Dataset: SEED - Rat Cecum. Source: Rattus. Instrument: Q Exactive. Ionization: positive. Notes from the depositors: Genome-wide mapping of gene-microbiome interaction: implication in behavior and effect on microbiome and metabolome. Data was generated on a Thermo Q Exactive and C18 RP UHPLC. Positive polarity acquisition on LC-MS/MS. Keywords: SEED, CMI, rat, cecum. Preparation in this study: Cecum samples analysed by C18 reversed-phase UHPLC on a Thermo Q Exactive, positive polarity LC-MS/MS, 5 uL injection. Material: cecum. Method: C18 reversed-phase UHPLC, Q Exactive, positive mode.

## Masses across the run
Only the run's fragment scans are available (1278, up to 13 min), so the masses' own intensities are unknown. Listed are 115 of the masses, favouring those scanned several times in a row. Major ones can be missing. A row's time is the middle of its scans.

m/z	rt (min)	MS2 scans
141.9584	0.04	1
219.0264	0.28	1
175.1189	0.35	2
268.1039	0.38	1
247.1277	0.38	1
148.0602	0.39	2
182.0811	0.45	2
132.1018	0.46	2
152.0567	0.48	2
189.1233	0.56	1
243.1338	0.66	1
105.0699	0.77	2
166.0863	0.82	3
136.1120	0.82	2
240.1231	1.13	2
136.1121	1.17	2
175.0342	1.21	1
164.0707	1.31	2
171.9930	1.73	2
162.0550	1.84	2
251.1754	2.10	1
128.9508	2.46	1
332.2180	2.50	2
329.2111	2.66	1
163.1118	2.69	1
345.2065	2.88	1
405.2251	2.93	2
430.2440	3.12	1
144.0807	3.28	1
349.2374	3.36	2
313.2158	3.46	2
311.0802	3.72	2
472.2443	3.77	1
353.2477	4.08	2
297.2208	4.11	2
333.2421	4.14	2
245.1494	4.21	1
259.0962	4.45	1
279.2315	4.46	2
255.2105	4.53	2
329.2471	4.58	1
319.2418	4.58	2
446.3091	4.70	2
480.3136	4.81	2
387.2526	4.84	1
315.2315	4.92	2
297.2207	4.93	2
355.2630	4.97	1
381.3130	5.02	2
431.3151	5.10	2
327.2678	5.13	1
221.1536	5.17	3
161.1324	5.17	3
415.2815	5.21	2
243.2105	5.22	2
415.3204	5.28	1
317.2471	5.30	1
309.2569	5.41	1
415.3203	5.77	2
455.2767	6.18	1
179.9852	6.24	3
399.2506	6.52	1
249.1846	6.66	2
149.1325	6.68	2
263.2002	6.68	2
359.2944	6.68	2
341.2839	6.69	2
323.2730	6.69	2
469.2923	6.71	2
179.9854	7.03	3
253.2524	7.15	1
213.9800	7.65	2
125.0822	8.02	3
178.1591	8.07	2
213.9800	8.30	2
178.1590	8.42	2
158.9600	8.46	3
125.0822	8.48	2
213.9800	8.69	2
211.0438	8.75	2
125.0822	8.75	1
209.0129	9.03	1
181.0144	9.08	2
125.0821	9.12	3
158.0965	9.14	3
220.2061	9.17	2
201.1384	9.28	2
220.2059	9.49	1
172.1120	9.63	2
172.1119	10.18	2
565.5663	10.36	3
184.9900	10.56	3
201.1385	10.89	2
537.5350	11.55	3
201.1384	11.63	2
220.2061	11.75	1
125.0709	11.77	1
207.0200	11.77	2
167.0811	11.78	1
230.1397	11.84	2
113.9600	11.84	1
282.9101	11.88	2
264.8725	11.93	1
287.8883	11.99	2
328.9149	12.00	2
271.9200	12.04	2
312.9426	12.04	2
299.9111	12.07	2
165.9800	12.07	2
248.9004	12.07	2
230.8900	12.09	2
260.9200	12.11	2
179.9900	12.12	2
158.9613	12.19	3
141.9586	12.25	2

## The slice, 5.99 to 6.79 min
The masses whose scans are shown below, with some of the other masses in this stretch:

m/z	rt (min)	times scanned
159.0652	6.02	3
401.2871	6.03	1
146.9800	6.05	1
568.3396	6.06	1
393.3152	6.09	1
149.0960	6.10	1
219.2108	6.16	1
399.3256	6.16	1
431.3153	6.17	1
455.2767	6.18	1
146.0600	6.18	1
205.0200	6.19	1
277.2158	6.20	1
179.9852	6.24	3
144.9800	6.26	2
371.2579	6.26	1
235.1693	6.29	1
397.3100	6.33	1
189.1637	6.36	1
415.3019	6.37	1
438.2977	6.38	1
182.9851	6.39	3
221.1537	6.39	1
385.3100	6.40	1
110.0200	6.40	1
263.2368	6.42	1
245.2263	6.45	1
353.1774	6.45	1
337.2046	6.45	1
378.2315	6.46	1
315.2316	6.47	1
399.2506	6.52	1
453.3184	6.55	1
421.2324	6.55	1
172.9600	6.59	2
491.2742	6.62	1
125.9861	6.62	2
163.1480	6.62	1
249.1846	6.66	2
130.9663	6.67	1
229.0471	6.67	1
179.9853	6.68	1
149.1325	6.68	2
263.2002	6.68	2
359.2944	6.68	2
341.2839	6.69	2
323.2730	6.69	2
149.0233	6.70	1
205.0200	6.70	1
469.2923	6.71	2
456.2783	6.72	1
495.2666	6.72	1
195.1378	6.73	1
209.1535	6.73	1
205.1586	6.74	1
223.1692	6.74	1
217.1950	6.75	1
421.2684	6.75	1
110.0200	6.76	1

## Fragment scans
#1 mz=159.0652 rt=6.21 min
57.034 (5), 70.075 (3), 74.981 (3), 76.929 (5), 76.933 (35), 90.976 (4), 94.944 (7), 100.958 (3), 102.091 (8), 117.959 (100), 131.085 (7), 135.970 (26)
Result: Likely inorganic or metal-containing ion. (p = 0.80)

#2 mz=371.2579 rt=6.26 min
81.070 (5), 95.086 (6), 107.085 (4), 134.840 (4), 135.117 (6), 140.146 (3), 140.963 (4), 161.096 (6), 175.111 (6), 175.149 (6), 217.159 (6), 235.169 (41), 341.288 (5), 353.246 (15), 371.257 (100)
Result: Likely 3-oxochola-4,6-dien-24-oate, CC(CCC(=O)O)C1CCC2C3C=CC4=CC(=O)CCC4(C)C3CCC12C (C24H34O3, [M+H]+). (p = 0.82).
Fragment ions:
  81.070 = C6H9+
  95.086 = C7H11+
  107.085 = C8H11+
  135.117 = C10H15+
  161.096 = C11H13O+
  175.149 = C13H19+
  217.159 = C15H21O+
  235.169 = C15H23O2+
  371.257 = C24H35O3+ (precursor)
Possible structures for C24H34O3 [M+H]+ (probability):
  3-oxochola-4,6-dien-24-oate, CC(CCC(=O)O)C1CCC2C3C=CC4=CC(=O)CCC4(C)C3CCC12C (82%)
  something else (18%)

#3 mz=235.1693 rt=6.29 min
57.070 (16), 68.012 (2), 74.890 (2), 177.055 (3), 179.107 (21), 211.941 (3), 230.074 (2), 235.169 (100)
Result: [M+H]+ of C15H22O2; best candidate, uncertain: 3,5-Ditert-butyl-4-hydroxybenzaldehyde, CC(C)(C)c1cc(C=O)cc(C(C)(C)C)c1O. (p = 0.67).
Fragment ions:
  57.070 = C4H9+
  179.107 = C11H15O2+ loss of C4H8
  235.169 = C15H23O2+ (precursor)
Possible structures for C15H22O2 [M+H]+ (probability):
  3,5-Ditert-butyl-4-hydroxybenzaldehyde, CC(C)(C)c1cc(C=O)cc(C(C)(C)C)c1O (67%)
  3,5-Di-tert-butylsalicylaldehyde, CC(C)(C)c1cc(C=O)c(O)c(C(C)(C)C)c1 (19%)
  3,5-Di-tert-butylbenzoic acid, CC(C)(C)c1cc(C(=O)O)cc(C(C)(C)C)c1 (3%)
  something else (11%)

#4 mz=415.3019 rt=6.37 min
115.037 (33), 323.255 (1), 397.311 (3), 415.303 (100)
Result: Tentative composition C21H44NaO6+. This scan alone may not settle the call. (p = 0.85).
Fragment ions:
  115.037 = C3H8NaO3+
  415.303 = C21H44NaO6+ (precursor)

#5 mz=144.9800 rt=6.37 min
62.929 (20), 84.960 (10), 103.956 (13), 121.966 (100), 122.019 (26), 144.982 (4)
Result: Likely inorganic or metal-containing ion. (p = 0.80)

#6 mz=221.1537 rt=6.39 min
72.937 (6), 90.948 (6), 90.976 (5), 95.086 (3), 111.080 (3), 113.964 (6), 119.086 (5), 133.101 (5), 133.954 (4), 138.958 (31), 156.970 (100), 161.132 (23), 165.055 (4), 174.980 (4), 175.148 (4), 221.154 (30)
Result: Tentative composition C14H21O2+. Some main peaks are unassigned, so the spectrum may be mixed.

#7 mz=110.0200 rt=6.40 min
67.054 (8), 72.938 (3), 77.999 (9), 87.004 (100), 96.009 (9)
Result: Likely inorganic or metal-containing ion. This scan alone may not settle the call. (p = 0.90)

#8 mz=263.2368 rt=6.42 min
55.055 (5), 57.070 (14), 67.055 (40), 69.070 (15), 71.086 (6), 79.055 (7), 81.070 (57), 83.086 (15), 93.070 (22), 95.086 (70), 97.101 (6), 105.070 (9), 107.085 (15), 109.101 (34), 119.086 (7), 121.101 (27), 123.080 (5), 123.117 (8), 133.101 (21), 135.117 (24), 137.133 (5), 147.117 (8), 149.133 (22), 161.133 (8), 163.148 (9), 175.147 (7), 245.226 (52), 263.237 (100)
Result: Composition C18H31O+; not identified further. (p = 1.00).
Fragment ions:
  55.055 = C4H7+
  57.070 = C4H9+
  67.055 = C5H7+
  69.070 = C5H9+
  71.086 = C5H11+
  79.055 = C6H7+
  81.070 = C6H9+
  83.086 = C6H11+
  93.070 = C7H9+
  95.086 = C7H11+
  97.101 = C7H13+
  105.070 = C8H9+
  107.085 = C8H11+
  109.101 = C8H13+
  119.086 = C9H11+
  121.101 = C9H13+
  123.080 = C8H11O+
  123.117 = C9H15+
  133.101 = C10H13+
  135.117 = C10H15+
  137.133 = C10H17+
  147.117 = C11H15+
  149.133 = C11H17+
  161.133 = C12H17+
  163.148 = C12H19+
  175.147 = C13H19+ loss of C5H12O
  245.226 = C18H29+ loss of H2O
  263.237 = C18H31O+ (precursor)

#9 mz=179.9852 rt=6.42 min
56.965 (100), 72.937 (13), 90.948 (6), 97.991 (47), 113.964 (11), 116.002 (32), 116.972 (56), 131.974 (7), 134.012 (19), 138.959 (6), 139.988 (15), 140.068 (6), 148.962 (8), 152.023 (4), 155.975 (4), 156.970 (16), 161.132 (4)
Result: Likely inorganic or metal-containing ion. (p = 0.80)

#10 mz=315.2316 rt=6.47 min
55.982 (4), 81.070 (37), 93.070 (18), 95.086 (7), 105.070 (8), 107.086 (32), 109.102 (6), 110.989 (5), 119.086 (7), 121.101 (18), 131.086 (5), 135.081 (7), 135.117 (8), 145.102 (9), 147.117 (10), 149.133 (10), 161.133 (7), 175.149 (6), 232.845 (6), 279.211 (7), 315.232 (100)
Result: C21H31O2+; most likely C21H30O2 as [M+H]+. No structure assigned. (p = 0.83).
Fragment ions:
  81.070 = C6H9+
  93.070 = C7H9+
  95.086 = C7H11+
  105.070 = C8H9+
  107.086 = C8H11+
  119.086 = C9H11+
  121.101 = C9H13+
  131.086 = C10H11+
  135.081 = C9H11O+
  135.117 = C10H15+
  145.102 = C11H13+
  147.117 = C11H15+
  149.133 = C11H17+
  161.133 = C12H17+
  175.149 = C13H19+
  279.211 = C21H27+ loss of 2 H2O
  315.232 = C21H31O2+ (precursor)
Possible structures for C21H30O2 [M+H]+ (probability):
  CC12CCC=CC1=CCC1C2CCC2(C)C(C(=O)CO)CCC12 (25%)
  CC12CCC3C4CCCC=C4CCC3C1CCC21CCC(=O)O1 (5%)
  CC12CC=CC=C1CCC1C2CCC2(C)C(CC(=O)O)CCC12 (3%)
  CC(=O)C1=CC=C2C3CCC4CC(O)CCC4(C)C3CCC12C (in silico) (3%)
  something else (64%)

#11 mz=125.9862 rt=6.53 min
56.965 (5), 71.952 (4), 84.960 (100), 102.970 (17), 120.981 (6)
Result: Probably not a sample metabolite as such: calcium adduct ion, CaC3H4NO2+. (p = 0.65)

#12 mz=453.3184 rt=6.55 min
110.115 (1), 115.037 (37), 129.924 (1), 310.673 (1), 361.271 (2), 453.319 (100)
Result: Tentative composition C24H46NaO6+. (p = 0.62).
Fragment ions:
  115.037 = C3H8NaO3+
  361.271 = C21H38NaO3+ loss of C3H8O3
  453.319 = C24H46NaO6+ (precursor)
Possible structures for C24H46O6 [M+Na]+ (probability):
  Sorbitan stearate, CCCCCCCCCCCCCCCCCC(=O)OCC(O)C1OCC(O)C1O (46%)
  something else (54%)

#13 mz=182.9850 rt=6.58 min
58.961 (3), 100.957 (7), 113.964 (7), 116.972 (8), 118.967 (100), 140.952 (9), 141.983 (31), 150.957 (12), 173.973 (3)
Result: Likely inorganic or metal-containing ion. (p = 0.80)

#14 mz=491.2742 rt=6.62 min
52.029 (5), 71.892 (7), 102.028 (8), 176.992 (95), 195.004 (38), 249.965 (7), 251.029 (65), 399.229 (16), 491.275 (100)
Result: A weak lead: LPG O-16:1, C22H45O8P, [M+Na]+. (p = 0.70).
Fragment ions:
  176.992 = C3H7NaO5P+
  195.004 = C3H9NaO6P+
  251.029 = C6H13NaO7P+
  399.229 = C21H36O5P+
  491.275 = C22H45NaO8P+ (precursor)

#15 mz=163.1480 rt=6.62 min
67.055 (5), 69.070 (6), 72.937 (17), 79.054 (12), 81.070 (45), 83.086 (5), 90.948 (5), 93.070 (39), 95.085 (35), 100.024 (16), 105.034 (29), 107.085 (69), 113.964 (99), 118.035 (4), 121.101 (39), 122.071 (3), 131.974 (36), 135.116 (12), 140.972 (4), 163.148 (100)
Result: Composition C12H19+; not identified further. (p = 0.99).
Fragment ions:
  67.055 = C5H7+ loss of C7H12
  69.070 = C5H9+ loss of C7H10
  79.054 = C6H7+ loss of C6H12
  81.070 = C6H9+ loss of C6H10
  83.086 = C6H11+ loss of C6H8
  93.070 = C7H9+ loss of C5H10
  95.085 = C7H11+ loss of C5H8
  107.085 = C8H11+ loss of C4H8
  121.101 = C9H13+ loss of C3H6
  135.116 = C10H15+ loss of C2H4
  163.148 = C12H19+ (precursor)

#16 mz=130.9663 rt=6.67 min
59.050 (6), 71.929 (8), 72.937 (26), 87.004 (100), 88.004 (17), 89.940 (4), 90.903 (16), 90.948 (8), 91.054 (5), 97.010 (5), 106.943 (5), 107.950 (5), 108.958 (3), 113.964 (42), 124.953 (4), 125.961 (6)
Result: Likely inorganic or metal-containing ion. (p = 0.80)

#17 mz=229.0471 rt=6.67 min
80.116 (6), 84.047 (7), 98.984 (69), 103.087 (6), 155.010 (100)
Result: C6H14O7P+; most likely C6H13O7P as [M+H]+. No structure assigned. (p = 0.80).
Fragment ions:
  98.984 = H4O4P+
  155.010 = C3H8O5P+ loss of C3H6O2
Possible structures for C6H13O7P [M+H]+ (probability):
  O=P1(OC(CO)CO)OCC(O)CO1 (8%)
  O=P(O)(O)OC1CCC(O)C(CO)O1 (4%)
  something else (88%)

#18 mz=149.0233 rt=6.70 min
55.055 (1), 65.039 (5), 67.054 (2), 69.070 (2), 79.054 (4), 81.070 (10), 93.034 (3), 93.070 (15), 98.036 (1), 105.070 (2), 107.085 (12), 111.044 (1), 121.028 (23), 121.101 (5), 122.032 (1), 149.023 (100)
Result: Composition C8H5O3+; not identified further.

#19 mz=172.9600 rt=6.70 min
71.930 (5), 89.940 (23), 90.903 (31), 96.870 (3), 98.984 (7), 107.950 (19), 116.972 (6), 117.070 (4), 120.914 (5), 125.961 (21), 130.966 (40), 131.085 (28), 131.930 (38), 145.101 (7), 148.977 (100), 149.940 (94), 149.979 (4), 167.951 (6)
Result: Likely inorganic or metal-containing ion. (p = 0.80)

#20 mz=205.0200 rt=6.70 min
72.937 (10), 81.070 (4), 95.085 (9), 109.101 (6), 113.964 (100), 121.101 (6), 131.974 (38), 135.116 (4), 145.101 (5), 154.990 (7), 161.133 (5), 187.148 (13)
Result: Likely inorganic or metal-containing ion. (p = 0.80)

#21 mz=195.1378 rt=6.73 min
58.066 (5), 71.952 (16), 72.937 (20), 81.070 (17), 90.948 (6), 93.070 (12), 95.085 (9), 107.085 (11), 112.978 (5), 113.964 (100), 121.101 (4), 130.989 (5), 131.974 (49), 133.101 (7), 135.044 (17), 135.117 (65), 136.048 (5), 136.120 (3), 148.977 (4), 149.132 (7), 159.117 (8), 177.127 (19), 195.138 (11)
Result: Composition C12H19O2+; not identified further. This scan alone may not settle the call. Some main peaks are unassigned, so the spectrum may be mixed.

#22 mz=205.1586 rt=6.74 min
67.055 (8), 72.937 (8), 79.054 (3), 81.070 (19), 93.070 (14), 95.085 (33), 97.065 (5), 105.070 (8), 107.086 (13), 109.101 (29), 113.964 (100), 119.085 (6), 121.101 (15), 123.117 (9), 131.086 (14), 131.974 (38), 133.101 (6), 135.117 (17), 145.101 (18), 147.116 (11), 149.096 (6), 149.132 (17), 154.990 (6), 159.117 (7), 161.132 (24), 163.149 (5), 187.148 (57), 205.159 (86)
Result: Composition C14H21O+; not identified further. (p = 0.99).
Fragment ions:
  67.055 = C5H7+
  81.070 = C6H9+
  93.070 = C7H9+
  95.085 = C7H11+
  97.065 = C6H9O+
  105.070 = C8H9+
  107.086 = C8H11+ loss of C6H10O
  109.101 = C8H13+ loss of C6H8O
  119.085 = C9H11+ loss of C5H10O
  121.101 = C9H13+ loss of C5H8O
  123.117 = C9H15+ loss of C5H6O
  131.086 = C10H11+ loss of C4H10O
  133.101 = C10H13+ loss of C4H8O
  135.117 = C10H15+ loss of C4H6O
  145.101 = C11H13+ loss of C3H8O
  147.116 = C11H15+ loss of C3H6O
  149.096 = C10H13O+ loss of C4H8
  149.132 = C11H17+ loss of C3H4O
  159.117 = C12H15+ loss of C2H6O
  161.132 = C12H17+ loss of C2H4O
  163.149 = C12H19+ loss of C2H2O
  187.148 = C14H19+ loss of H2O
  205.159 = C14H21O+ (precursor)

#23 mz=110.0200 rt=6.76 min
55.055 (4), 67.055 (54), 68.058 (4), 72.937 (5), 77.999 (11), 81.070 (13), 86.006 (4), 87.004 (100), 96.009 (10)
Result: Likely inorganic or metal-containing ion. This scan alone may not settle the call. (p = 0.90)

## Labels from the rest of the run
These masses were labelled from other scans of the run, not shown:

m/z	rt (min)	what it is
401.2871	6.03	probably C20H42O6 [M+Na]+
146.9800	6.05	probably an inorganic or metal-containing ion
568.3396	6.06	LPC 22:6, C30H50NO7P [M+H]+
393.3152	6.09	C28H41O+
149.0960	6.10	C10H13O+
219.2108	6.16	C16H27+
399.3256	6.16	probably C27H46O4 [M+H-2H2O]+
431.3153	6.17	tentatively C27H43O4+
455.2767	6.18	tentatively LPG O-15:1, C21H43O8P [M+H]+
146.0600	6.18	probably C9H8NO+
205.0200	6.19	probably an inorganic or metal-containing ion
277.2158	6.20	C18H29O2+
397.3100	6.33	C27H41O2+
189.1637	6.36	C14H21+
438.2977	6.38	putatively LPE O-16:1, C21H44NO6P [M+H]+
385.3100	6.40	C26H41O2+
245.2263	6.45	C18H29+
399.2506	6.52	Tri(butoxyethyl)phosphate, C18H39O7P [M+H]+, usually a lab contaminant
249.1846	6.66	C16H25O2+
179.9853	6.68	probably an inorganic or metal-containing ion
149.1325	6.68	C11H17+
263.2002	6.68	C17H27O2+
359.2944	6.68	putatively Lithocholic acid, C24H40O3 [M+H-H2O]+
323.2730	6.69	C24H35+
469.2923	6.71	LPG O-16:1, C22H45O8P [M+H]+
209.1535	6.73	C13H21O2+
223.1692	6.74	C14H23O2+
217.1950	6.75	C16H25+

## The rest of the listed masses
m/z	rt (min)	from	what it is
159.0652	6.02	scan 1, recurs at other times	probably an inorganic or metal-containing ion (perhaps background, or a peak's tail)
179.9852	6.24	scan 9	probably an inorganic or metal-containing ion
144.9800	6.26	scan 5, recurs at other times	probably an inorganic or metal-containing ion (perhaps background, or a peak's tail)
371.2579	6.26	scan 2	likely 3-oxochola-4,6-dien-24-oate, C24H34O3 [M+H]+
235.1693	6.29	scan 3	tentatively 3,5-Ditert-butyl-4-hydroxybenzaldehyde, C15H22O2 [M+H]+, usually a lab contaminant
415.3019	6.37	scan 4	tentatively C21H44NaO6+
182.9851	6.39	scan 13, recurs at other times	probably an inorganic or metal-containing ion (perhaps background, or a peak's tail)
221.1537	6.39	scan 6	tentatively C14H21O2+ (the spectrum may be mixed)
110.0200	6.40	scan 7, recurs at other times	probably an inorganic or metal-containing ion (perhaps background, or a peak's tail)
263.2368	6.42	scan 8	C18H31O+
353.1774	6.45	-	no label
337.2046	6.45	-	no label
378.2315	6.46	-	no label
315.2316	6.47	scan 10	probably C21H30O2 [M+H]+
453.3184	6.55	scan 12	tentatively C24H46NaO6+
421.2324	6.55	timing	probably [M+Na]+ of the molecule that gives 399.2506 (Tri(butoxyethyl)phosphate), usually a lab contaminant
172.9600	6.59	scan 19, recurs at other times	probably an inorganic or metal-containing ion (perhaps background, or a peak's tail)
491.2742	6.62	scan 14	tentatively LPG O-16:1, C22H45O8P [M+Na]+
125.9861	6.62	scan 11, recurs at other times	probably a calcium adduct ion (perhaps background, or a peak's tail)
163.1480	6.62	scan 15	C12H19+
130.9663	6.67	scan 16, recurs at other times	probably an inorganic or metal-containing ion (perhaps background, or a peak's tail)
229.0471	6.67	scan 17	probably C6H13O7P [M+H]+
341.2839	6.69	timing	probably [M+H-2H2O]+ of the molecule that gives 359.2944 (putatively Lithocholic acid)
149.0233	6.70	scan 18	probably C8H5O3+
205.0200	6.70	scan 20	probably an inorganic or metal-containing ion
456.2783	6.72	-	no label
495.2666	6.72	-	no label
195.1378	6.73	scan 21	probably C12H19O2+ (the spectrum may be mixed)
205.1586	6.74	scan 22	C14H21O+
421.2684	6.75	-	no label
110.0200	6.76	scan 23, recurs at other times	probably an inorganic or metal-containing ion (perhaps background, or a peak's tail)

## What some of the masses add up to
- At 6.52 min, 2 masses probably come from one molecule, Tri(butoxyethyl)phosphate (C18H39O7P), usually a lab contaminant: 399.2506 [M+H]+ and 421.2324 [M+Na]+.
- At 6.68 min, 2 masses probably come from one molecule, putatively Lithocholic acid (C24H40O3): 359.2944 [M+H-H2O]+ and 341.2839 [M+H-2H2O]+.